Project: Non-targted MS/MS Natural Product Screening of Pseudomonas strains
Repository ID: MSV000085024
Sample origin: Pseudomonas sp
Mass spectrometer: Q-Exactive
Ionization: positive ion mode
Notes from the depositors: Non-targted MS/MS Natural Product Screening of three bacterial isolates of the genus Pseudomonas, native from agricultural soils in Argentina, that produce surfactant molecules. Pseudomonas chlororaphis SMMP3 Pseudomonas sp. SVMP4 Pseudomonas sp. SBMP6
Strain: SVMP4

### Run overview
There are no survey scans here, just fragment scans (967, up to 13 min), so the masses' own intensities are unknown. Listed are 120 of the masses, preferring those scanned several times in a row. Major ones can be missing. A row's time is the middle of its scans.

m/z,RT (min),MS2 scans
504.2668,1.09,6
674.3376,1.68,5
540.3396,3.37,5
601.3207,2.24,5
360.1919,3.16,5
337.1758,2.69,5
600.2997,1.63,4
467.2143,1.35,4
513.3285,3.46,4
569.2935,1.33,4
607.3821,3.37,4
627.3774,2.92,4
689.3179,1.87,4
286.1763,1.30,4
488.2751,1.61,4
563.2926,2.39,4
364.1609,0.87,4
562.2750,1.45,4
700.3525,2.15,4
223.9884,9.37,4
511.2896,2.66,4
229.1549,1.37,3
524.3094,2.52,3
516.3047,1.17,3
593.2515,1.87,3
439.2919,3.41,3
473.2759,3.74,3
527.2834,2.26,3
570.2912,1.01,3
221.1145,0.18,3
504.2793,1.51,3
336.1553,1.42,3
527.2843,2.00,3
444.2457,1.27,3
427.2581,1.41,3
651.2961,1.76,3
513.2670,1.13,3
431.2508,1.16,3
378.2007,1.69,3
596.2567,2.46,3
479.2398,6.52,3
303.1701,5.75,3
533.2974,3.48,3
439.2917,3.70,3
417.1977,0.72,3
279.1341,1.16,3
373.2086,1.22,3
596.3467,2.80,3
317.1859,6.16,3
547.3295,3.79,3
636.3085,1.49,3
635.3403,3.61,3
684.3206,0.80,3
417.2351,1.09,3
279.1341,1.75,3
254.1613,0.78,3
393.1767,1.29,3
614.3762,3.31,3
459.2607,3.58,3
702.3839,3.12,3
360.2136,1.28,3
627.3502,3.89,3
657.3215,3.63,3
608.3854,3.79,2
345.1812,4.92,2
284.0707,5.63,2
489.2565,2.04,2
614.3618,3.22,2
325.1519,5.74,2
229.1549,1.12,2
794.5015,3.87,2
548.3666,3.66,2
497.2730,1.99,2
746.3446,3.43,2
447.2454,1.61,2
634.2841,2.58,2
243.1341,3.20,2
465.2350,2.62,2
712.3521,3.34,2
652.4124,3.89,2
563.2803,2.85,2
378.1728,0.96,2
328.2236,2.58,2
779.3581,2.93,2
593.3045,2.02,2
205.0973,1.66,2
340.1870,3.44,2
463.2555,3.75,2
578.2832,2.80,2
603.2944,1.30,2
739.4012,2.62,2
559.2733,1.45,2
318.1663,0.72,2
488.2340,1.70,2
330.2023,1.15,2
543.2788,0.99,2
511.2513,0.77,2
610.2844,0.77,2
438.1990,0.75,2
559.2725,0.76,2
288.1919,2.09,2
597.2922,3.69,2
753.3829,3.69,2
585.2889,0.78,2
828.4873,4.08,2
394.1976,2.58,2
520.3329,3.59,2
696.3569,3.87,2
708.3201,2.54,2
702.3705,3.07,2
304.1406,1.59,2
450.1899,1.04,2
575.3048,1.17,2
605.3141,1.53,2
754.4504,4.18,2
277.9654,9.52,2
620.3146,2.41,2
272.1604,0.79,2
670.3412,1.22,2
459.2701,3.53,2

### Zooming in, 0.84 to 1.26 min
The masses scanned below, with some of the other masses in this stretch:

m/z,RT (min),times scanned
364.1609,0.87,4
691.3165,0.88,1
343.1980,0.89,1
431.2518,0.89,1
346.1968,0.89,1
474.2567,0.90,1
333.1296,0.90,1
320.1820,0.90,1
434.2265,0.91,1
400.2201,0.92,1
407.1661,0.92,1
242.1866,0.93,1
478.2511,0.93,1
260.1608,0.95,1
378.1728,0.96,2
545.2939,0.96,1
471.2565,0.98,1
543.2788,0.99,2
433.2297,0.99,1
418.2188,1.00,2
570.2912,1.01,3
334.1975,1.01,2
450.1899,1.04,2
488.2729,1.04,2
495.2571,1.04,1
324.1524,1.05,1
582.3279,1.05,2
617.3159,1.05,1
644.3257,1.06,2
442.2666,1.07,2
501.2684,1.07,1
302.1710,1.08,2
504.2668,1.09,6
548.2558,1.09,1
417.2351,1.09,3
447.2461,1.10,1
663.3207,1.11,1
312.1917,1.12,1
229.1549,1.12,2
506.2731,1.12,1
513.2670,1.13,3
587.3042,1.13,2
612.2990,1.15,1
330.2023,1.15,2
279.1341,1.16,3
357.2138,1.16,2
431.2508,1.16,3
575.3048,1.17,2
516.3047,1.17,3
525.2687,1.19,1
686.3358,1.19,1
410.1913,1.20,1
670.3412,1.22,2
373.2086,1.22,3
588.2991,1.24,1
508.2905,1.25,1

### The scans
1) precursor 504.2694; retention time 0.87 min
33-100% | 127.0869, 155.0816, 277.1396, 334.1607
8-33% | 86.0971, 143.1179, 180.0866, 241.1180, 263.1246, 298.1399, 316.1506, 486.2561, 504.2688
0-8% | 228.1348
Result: Small ions: 155.0816 C7H11N2O2+, 143.1179 C7H15N2O+, 127.0869 C6H11N2O+. Ranked ion formulas (unconfirmed): C26H38N3O7+ 0.14. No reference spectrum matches.

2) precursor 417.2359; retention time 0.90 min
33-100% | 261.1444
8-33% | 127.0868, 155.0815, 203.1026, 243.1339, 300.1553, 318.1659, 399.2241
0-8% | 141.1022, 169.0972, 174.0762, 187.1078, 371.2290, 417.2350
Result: Tentative composition C18H33N4O7+. This scan alone may not settle the call. (p = 0.68).
Peak formulas, by exact mass:
- 417.2350 precursor
- 399.2241 C18H31N4O6+
- 371.2290 C17H31N4O5+
- 318.1659 C13H24N3O6+
- 300.1553 C13H22N3O5+
- 261.1444 C11H21N2O5+
- 243.1339 C11H19N2O4+
- 203.1026 C8H15N2O4+
- 174.0762 C7H12NO4+
- 169.0972 C8H13N2O2+
- 155.0815 C7H11N2O2+
- 141.1022 C7H13N2O+
- 127.0868 C6H11N2O+

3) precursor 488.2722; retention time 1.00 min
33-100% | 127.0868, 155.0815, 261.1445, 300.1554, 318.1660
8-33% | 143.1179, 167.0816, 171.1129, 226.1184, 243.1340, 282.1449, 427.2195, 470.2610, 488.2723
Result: Precursor loses H2O to 470.2610. Small ions: 171.1129 C8H15N2O2+, 167.0816 C8H11N2O2+, 155.0815 C7H11N2O2+, 143.1179 C7H15N2O+, 127.0868 C6H11N2O+. Ranked ion formulas (unconfirmed): C21H38N5O8+ 0.40. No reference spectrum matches.

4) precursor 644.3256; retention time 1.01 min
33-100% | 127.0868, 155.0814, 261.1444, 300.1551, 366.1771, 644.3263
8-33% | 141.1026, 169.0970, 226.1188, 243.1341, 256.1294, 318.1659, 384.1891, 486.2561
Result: C27H46N7O11+; most likely C27H45N7O11 as [M+H]+. No structure assigned. (p = 0.85).
Peak formulas, by exact mass:
- 644.3263 precursor
- 486.2561 C21H36N5O8+
- 384.1891 C16H26N5O6+
- 318.1659 C13H24N3O6+
- 300.1551 C13H22N3O5+
- 261.1444 C11H21N2O5+
- 256.1294 C11H18N3O4+
- 243.1341 C11H19N2O4+
- 226.1188 C10H16N3O3+
- 169.0970 C8H13N2O2+
- 155.0814 C7H11N2O2+
- 141.1026 C7H13N2O+
- 127.0868 C6H11N2O+

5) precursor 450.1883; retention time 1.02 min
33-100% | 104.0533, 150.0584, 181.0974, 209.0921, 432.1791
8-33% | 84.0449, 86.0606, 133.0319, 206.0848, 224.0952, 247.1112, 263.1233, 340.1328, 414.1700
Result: Precursor loses H2O to 432.1791. Small ions: 86.0606 C4H8NO+, 84.0449 C4H6NO+. Ranked ion formulas (unconfirmed): C22H32N3O3S2+ 0.30. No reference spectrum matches.

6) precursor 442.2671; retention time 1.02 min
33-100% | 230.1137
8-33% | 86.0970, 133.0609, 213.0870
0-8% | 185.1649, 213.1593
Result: C20H36N5O6+; most likely C20H35N5O6 as [M+H]+. No structure assigned. (p = 0.98).
Peak formulas, by exact mass:
- 230.1137 C9H16N3O4+
- 213.0870 C9H13N2O4+
- 185.1649 C10H21N2O+
- 133.0609 C4H9N2O3+
- 86.0970 C5H12N+
Candidates for C20H35N5O6 [M+H]+, with the chance of each:
- CCC(C)C(N)C(=O)NC(C(=O)N1CCCC1C(=O)NC(CC(N)=O)C(=O)O)C(C)C (in silico) 10%
- CC(C)CC(N)C(=O)NC(C(=O)N1CCCC1C(=O)NC(CC(N)=O)C(=O)O)C(C)C (in silico) 7%
- something else 83%

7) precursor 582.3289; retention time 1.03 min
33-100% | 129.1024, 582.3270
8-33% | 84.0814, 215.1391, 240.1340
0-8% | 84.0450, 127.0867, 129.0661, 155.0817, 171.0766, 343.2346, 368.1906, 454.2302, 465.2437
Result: Small ions: 129.1024 C6H13N2O+, 84.0814 C5H10N+. Ranked ion formulas (unconfirmed): C31H44N5O6+ 0.24. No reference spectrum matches.

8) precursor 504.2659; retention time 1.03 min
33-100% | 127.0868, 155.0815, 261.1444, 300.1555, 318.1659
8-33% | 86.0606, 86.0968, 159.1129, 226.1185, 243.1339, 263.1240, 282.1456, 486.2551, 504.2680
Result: C21H38N5O9+; most likely C21H37N5O9 as [M+H]+. No structure assigned. (p = 0.83).
Peak formulas, by exact mass:
- 504.2680 precursor
- 486.2551 C21H36N5O8+
- 318.1659 C13H24N3O6+
- 300.1555 C13H22N3O5+
- 282.1456 C13H20N3O4+
- 263.1240 C10H19N2O6+
- 261.1444 C11H21N2O5+
- 243.1339 C11H19N2O4+
- 226.1185 C10H16N3O3+
- 159.1129 C7H15N2O2+
- 155.0815 C7H11N2O2+
- 127.0868 C6H11N2O+
- 86.0968 C5H12N+
- 86.0606 C4H8NO+

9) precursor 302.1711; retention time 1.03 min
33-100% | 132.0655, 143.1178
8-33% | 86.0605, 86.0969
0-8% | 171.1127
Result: C13H24N3O5+; most likely C13H23N3O5 as [M+H]+. No structure assigned. (p = 1.00). Likely class: Carboxylic acids and derivatives.
Peak formulas, by exact mass:
- 171.1127 C8H15N2O2+
- 143.1178 C7H15N2O+
- 132.0655 C5H10NO3+
- 86.0969 C5H12N+
- 86.0605 C4H8NO+
Candidates for C13H23N3O5 [M+H]+, with the chance of each:
- CC(C)CC(NC(=O)CN)C(=O)N1CC(O)CC1C(=O)O 27%
- CCC(C)C(NC(=O)CN)C(=O)N1CC(O)CC1C(=O)O (in silico) 6%
- something else 67%

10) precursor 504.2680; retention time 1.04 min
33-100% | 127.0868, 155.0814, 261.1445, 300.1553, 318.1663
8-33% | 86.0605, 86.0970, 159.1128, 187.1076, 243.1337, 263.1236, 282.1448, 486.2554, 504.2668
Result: C21H38N5O9+; most likely C21H37N5O9 as [M+H]+. No structure assigned. (p = 0.83).
Peak formulas, by exact mass:
- 504.2668 precursor
- 486.2554 C21H36N5O8+
- 318.1663 C13H24N3O6+
- 300.1553 C13H22N3O5+
- 282.1448 C13H20N3O4+
- 263.1236 C10H19N2O6+
- 261.1445 C11H21N2O5+
- 243.1337 C11H19N2O4+
- 187.1076 C8H15N2O3+
- 159.1128 C7H15N2O2+
- 155.0814 C7H11N2O2+
- 127.0868 C6H11N2O+
- 86.0970 C5H12N+
- 86.0605 C4H8NO+

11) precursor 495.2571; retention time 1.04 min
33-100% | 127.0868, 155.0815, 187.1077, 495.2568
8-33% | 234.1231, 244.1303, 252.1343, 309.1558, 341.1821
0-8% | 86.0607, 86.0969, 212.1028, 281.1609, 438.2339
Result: C22H35N6O7+; most likely C22H34N6O7 as [M+H]+. No structure assigned. (p = 0.99). Likely class: Polypeptides.
Peak formulas, by exact mass:
- 495.2568 precursor
- 438.2339 C20H32N5O6+
- 341.1821 C15H25N4O5+
- 309.1558 C14H21N4O4+
- 281.1609 C13H21N4O3+
- 252.1343 C12H18N3O3+
- 244.1303 C10H18N3O4+
- 234.1231 C12H16N3O2+
- 212.1028 C9H14N3O3+
- 187.1077 C8H15N2O3+
- 155.0815 C7H11N2O2+
- 127.0868 C6H11N2O+
- 86.0969 C5H12N+
- 86.0607 C4H8NO+
Candidates for C22H34N6O7 [M+H]+, with the chance of each:
- CC(NC(=O)C1CCCN1C(=O)CNC(=O)C1CCCN1C(=O)C1CCCN1C(=O)CN)C(=O)O (in silico) 20%
- something else 80%

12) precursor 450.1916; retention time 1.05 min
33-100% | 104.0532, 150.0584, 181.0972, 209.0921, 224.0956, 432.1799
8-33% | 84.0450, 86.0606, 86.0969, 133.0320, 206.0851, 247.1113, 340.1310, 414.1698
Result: Precursor loses 2 H2O to 414.1698, C8H13NO5 to 247.1113. Small ions: 86.0969 C5H12N+, 86.0606 C4H8NO+, 84.0450 C4H6NO+. Ranked ion formulas (unconfirmed): C18H32N3O8S+ 0.18. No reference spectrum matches.

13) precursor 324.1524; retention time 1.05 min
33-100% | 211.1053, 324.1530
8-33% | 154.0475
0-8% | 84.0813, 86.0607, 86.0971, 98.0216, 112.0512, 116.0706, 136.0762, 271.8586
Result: Appears at about the same time as scan 9, and together they fit one molecule, C13H23N3O5, as [M+H]+ there and [M+Na]+ here. So this ion is probably C13H23N3NaO5+.
Peak formulas, by exact mass:
- 324.1530 precursor
- 211.1053 C8H16N2NaO3+
- 154.0475 C5H9NNaO3+
- 112.0512 C4H6N3O+
- 98.0216 C2H5NNaO2+
- 86.0971 C5H12N+
- 84.0813 C5H10N+
Candidates for C13H23N3O5 [M+Na]+, with the chance of each:
- CC(C)CC(NC(=O)CN)C(=O)N1CC(O)CC1C(=O)O 14%
- CCC(C)C(NC(=O)CN)C(=O)N1CC(O)CC1C(=O)O (in silico) 5%
- something else 81%

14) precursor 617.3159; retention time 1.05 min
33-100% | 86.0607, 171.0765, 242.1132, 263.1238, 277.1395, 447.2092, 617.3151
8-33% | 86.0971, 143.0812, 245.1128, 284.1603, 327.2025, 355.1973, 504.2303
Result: Small ions: 171.0765 C7H11N2O3+. No confident formula. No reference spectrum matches.

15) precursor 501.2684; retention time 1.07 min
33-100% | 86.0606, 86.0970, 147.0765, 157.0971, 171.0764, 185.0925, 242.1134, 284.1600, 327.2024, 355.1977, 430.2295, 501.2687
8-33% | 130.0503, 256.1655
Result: C21H37N6O8+; most likely C21H36N6O8 as [M+H]+. No structure assigned. (p = 0.96).
Peak formulas, by exact mass:
- 501.2687 precursor
- 430.2295 C18H32N5O7+
- 355.1977 C16H27N4O5+
- 284.1600 C13H22N3O4+
- 256.1655 C12H22N3O3+
- 242.1134 C10H16N3O4+
- 185.0925 C8H13N2O3+
- 171.0764 C7H11N2O3+
- 157.0971 C7H13N2O2+
- 147.0765 C5H11N2O3+
- 130.0503 C5H8NO3+
- 86.0970 C5H12N+
- 86.0606 C4H8NO+

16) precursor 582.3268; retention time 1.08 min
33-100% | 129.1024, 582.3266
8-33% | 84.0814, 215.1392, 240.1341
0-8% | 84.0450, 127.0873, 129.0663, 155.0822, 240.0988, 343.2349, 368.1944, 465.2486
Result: C26H44N7O8+; most likely C26H43N7O8 as [M+H]+. No structure assigned. (p = 0.97).
Peak formulas, by exact mass:
- 582.3266 precursor
- 240.1341 C11H18N3O3+
- 215.1392 C10H19N2O3+
- 129.1024 C6H13N2O+
- 129.0663 C5H9N2O2+
- 84.0814 C5H10N+
- 84.0450 C4H6NO+

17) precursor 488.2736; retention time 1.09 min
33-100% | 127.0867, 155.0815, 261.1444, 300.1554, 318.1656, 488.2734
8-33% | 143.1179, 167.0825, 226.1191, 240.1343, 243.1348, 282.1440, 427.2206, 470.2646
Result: Small ions: 155.0815 C7H11N2O2+, 143.1179 C7H15N2O+, 127.0867 C6H11N2O+. Ranked ion formulas (unconfirmed): C24H39N3NaO6+ 0.40. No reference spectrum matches.

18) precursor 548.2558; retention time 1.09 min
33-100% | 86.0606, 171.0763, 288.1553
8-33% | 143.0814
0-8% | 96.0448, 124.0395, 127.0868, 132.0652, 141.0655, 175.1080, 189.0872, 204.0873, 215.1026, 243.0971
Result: Small ions: 171.0763 C7H11N2O3+, 143.0814 C6H11N2O2+, 86.0606 C4H8NO+. No confident formula. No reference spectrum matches.

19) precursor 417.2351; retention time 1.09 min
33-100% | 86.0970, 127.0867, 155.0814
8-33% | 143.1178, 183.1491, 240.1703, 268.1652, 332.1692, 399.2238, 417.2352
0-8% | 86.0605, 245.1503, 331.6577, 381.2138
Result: C18H33N4O7+; most likely C18H32N4O7 as [M+H]+. No structure assigned. (p = 0.97).
Peak formulas, by exact mass:
- 417.2352 precursor
- 399.2238 C18H31N4O6+
- 381.2138 C18H29N4O5+
- 332.1692 C13H24N4O6+•
- 268.1652 C13H22N3O3+
- 245.1503 C11H21N2O4+
- 240.1703 C12H22N3O2+
- 183.1491 C10H19N2O+
- 155.0814 C7H11N2O2+
- 143.1178 C7H15N2O+
- 127.0867 C6H11N2O+
- 86.0970 C5H12N+
- 86.0605 C4H8NO+

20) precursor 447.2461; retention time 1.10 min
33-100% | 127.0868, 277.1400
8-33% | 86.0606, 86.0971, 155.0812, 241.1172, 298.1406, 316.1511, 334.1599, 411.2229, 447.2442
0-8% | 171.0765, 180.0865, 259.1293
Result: Small ions: 171.0765 C7H11N2O3+, 155.0812 C7H11N2O2+, 127.0868 C6H11N2O+, 86.0606 C4H8NO+. No confident formula. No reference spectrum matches.

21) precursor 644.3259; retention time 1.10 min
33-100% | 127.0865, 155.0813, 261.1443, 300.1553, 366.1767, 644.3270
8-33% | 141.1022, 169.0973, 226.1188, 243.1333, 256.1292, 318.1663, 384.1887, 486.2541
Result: C27H46N7O11+; most likely C27H45N7O11 as [M+H]+. No structure assigned. (p = 0.85).
Peak formulas, by exact mass:
- 644.3270 precursor
- 384.1887 C16H26N5O6+
- 318.1663 C13H24N3O6+
- 300.1553 C13H22N3O5+
- 261.1443 C11H21N2O5+
- 256.1292 C11H18N3O4+
- 226.1188 C10H16N3O3+
- 169.0973 C8H13N2O2+
- 155.0813 C7H11N2O2+
- 141.1022 C7H13N2O+
- 127.0865 C6H11N2O+

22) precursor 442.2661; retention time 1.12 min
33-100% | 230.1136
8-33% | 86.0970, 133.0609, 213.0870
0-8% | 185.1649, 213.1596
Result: C20H36N5O6+; most likely C20H35N5O6 as [M+H]+. No structure assigned. (p = 0.98).
Peak formulas, by exact mass:
- 230.1136 C9H16N3O4+
- 213.0870 C9H13N2O4+
- 185.1649 C10H21N2O+
- 133.0609 C4H9N2O3+
- 86.0970 C5H12N+
Candidates for C20H35N5O6 [M+H]+, with the chance of each:
- CCC(C)C(N)C(=O)NC(C(=O)N1CCCC1C(=O)NC(CC(N)=O)C(=O)O)C(C)C (in silico) 10%
- CC(C)CC(N)C(=O)NC(C(=O)N1CCCC1C(=O)NC(CC(N)=O)C(=O)O)C(C)C (in silico) 7%
- something else 83%

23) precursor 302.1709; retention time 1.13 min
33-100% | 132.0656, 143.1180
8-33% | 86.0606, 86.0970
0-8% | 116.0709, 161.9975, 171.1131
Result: C13H24N3O5+; most likely C13H23N3O5 as [M+H]+. No structure assigned. (p = 1.00).
Peak formulas, by exact mass:
- 171.1131 C8H15N2O2+
- 143.1180 C7H15N2O+
- 132.0656 C5H10NO3+
- 86.0970 C5H12N+
- 86.0606 C4H8NO+
Candidates for C13H23N3O5 [M+H]+, with the chance of each:
- CC(C)CC(NC(=O)CN)C(=O)N1CC(O)CC1C(=O)O 27%
- CCC(C)C(NC(=O)CN)C(=O)N1CC(O)CC1C(=O)O (in silico) 6%
- something else 67%

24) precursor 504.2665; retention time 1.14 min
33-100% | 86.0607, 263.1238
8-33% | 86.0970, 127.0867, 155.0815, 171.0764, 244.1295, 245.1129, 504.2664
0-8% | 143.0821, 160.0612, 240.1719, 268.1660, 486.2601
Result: C21H38N5O9+; most likely C21H37N5O9 as [M+H]+. No structure assigned. (p = 0.82).
Peak formulas, by exact mass:
- 504.2664 precursor
- 268.1660 C13H22N3O3+
- 263.1238 C10H19N2O6+
- 245.1129 C10H17N2O5+
- 244.1295 C10H18N3O4+
- 240.1719 C12H22N3O2+
- 171.0764 C7H11N2O3+
- 155.0815 C7H11N2O2+
- 143.0821 C6H11N2O2+
- 127.0867 C6H11N2O+
- 86.0970 C5H12N+
- 86.0607 C4H8NO+

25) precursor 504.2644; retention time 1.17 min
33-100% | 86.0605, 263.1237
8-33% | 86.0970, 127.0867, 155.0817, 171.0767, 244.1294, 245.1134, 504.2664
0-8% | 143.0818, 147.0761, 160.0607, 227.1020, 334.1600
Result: C21H38N5O9+; most likely C21H37N5O9 as [M+H]+. No structure assigned. (p = 0.82).
Peak formulas, by exact mass:
- 504.2664 precursor
- 263.1237 C10H19N2O6+
- 245.1134 C10H17N2O5+
- 244.1294 C10H18N3O4+
- 171.0767 C7H11N2O3+
- 160.0607 C6H10NO4+
- 155.0817 C7H11N2O2+
- 143.0818 C6H11N2O2+
- 127.0867 C6H11N2O+
- 86.0970 C5H12N+
- 86.0605 C4H8NO+

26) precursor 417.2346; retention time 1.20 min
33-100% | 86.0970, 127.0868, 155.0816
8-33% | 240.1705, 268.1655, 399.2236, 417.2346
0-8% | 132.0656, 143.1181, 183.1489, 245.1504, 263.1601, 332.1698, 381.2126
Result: C18H33N4O7+; most likely C18H32N4O7 as [M+H]+. No structure assigned. (p = 0.97). Likely class: Polypeptides.
Peak formulas, by exact mass:
- 417.2346 precursor
- 399.2236 C18H31N4O6+
- 381.2126 C18H29N4O5+
- 268.1655 C13H22N3O3+
- 245.1504 C11H21N2O4+
- 240.1705 C12H22N3O2+
- 183.1489 C10H19N2O+
- 155.0816 C7H11N2O2+
- 127.0868 C6H11N2O+
- 86.0970 C5H12N+

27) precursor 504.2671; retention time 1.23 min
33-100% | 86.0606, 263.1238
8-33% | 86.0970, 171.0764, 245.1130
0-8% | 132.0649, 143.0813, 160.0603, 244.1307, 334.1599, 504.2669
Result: C21H38N5O9+; most likely C21H37N5O9 as [M+H]+. No structure assigned. (p = 0.82).
Peak formulas, by exact mass:
- 504.2669 precursor
- 263.1238 C10H19N2O6+
- 245.1130 C10H17N2O5+
- 171.0764 C7H11N2O3+
- 143.0813 C6H11N2O2+
- 86.0970 C5H12N+
- 86.0606 C4H8NO+

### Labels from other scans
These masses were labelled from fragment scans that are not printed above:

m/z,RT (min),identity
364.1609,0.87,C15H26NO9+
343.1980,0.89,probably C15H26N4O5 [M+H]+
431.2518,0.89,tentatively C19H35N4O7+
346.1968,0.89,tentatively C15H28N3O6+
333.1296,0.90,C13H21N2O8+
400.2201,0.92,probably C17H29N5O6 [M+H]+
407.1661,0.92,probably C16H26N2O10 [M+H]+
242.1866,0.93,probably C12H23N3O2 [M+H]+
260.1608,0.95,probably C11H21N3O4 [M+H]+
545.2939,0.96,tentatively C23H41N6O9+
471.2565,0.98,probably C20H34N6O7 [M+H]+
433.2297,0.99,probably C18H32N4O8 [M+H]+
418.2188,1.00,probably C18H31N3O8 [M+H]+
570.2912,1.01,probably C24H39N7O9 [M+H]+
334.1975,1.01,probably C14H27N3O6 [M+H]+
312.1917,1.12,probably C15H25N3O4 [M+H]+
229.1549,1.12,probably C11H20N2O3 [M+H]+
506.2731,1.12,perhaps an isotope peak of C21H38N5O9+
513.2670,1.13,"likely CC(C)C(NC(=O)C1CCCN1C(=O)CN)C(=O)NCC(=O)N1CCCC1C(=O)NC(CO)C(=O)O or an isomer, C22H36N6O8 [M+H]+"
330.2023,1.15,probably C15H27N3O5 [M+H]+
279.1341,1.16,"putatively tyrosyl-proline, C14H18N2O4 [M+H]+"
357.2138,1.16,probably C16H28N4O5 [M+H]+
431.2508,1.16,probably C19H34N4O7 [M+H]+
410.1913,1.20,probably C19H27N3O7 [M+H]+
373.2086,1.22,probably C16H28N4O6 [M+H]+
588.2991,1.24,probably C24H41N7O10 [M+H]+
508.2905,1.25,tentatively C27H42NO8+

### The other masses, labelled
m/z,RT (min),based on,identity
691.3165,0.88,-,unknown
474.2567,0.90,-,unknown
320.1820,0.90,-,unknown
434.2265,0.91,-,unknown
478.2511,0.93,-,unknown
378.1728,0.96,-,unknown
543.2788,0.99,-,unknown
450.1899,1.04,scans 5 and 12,unknown
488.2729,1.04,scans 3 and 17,unknown
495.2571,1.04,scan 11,probably C22H34N6O7 [M+H]+
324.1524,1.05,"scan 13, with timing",probably [M+Na]+ of the molecule that gives 302.1710 (C13H23N3O5)
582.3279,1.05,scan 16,probably C26H43N7O8 [M+H]+
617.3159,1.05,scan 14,unknown
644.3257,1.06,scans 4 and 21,probably C27H45N7O11 [M+H]+
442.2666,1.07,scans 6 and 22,probably C20H35N5O6 [M+H]+
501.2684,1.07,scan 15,probably C21H36N6O8 [M+H]+
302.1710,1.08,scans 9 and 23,probably C13H23N3O5 [M+H]+
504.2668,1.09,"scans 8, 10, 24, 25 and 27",probably C21H37N5O9 [M+H]+
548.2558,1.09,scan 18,unknown
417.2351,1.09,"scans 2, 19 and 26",probably C18H32N4O7 [M+H]+
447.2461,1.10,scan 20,unknown
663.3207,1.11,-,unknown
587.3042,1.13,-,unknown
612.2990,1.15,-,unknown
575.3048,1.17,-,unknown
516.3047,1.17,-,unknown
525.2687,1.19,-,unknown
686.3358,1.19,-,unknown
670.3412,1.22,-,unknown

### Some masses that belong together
- At 1.08 min, 2 masses probably come from one molecule, C13H23N3O5: 302.1710 [M+H]+ and 324.1524 [M+Na]+.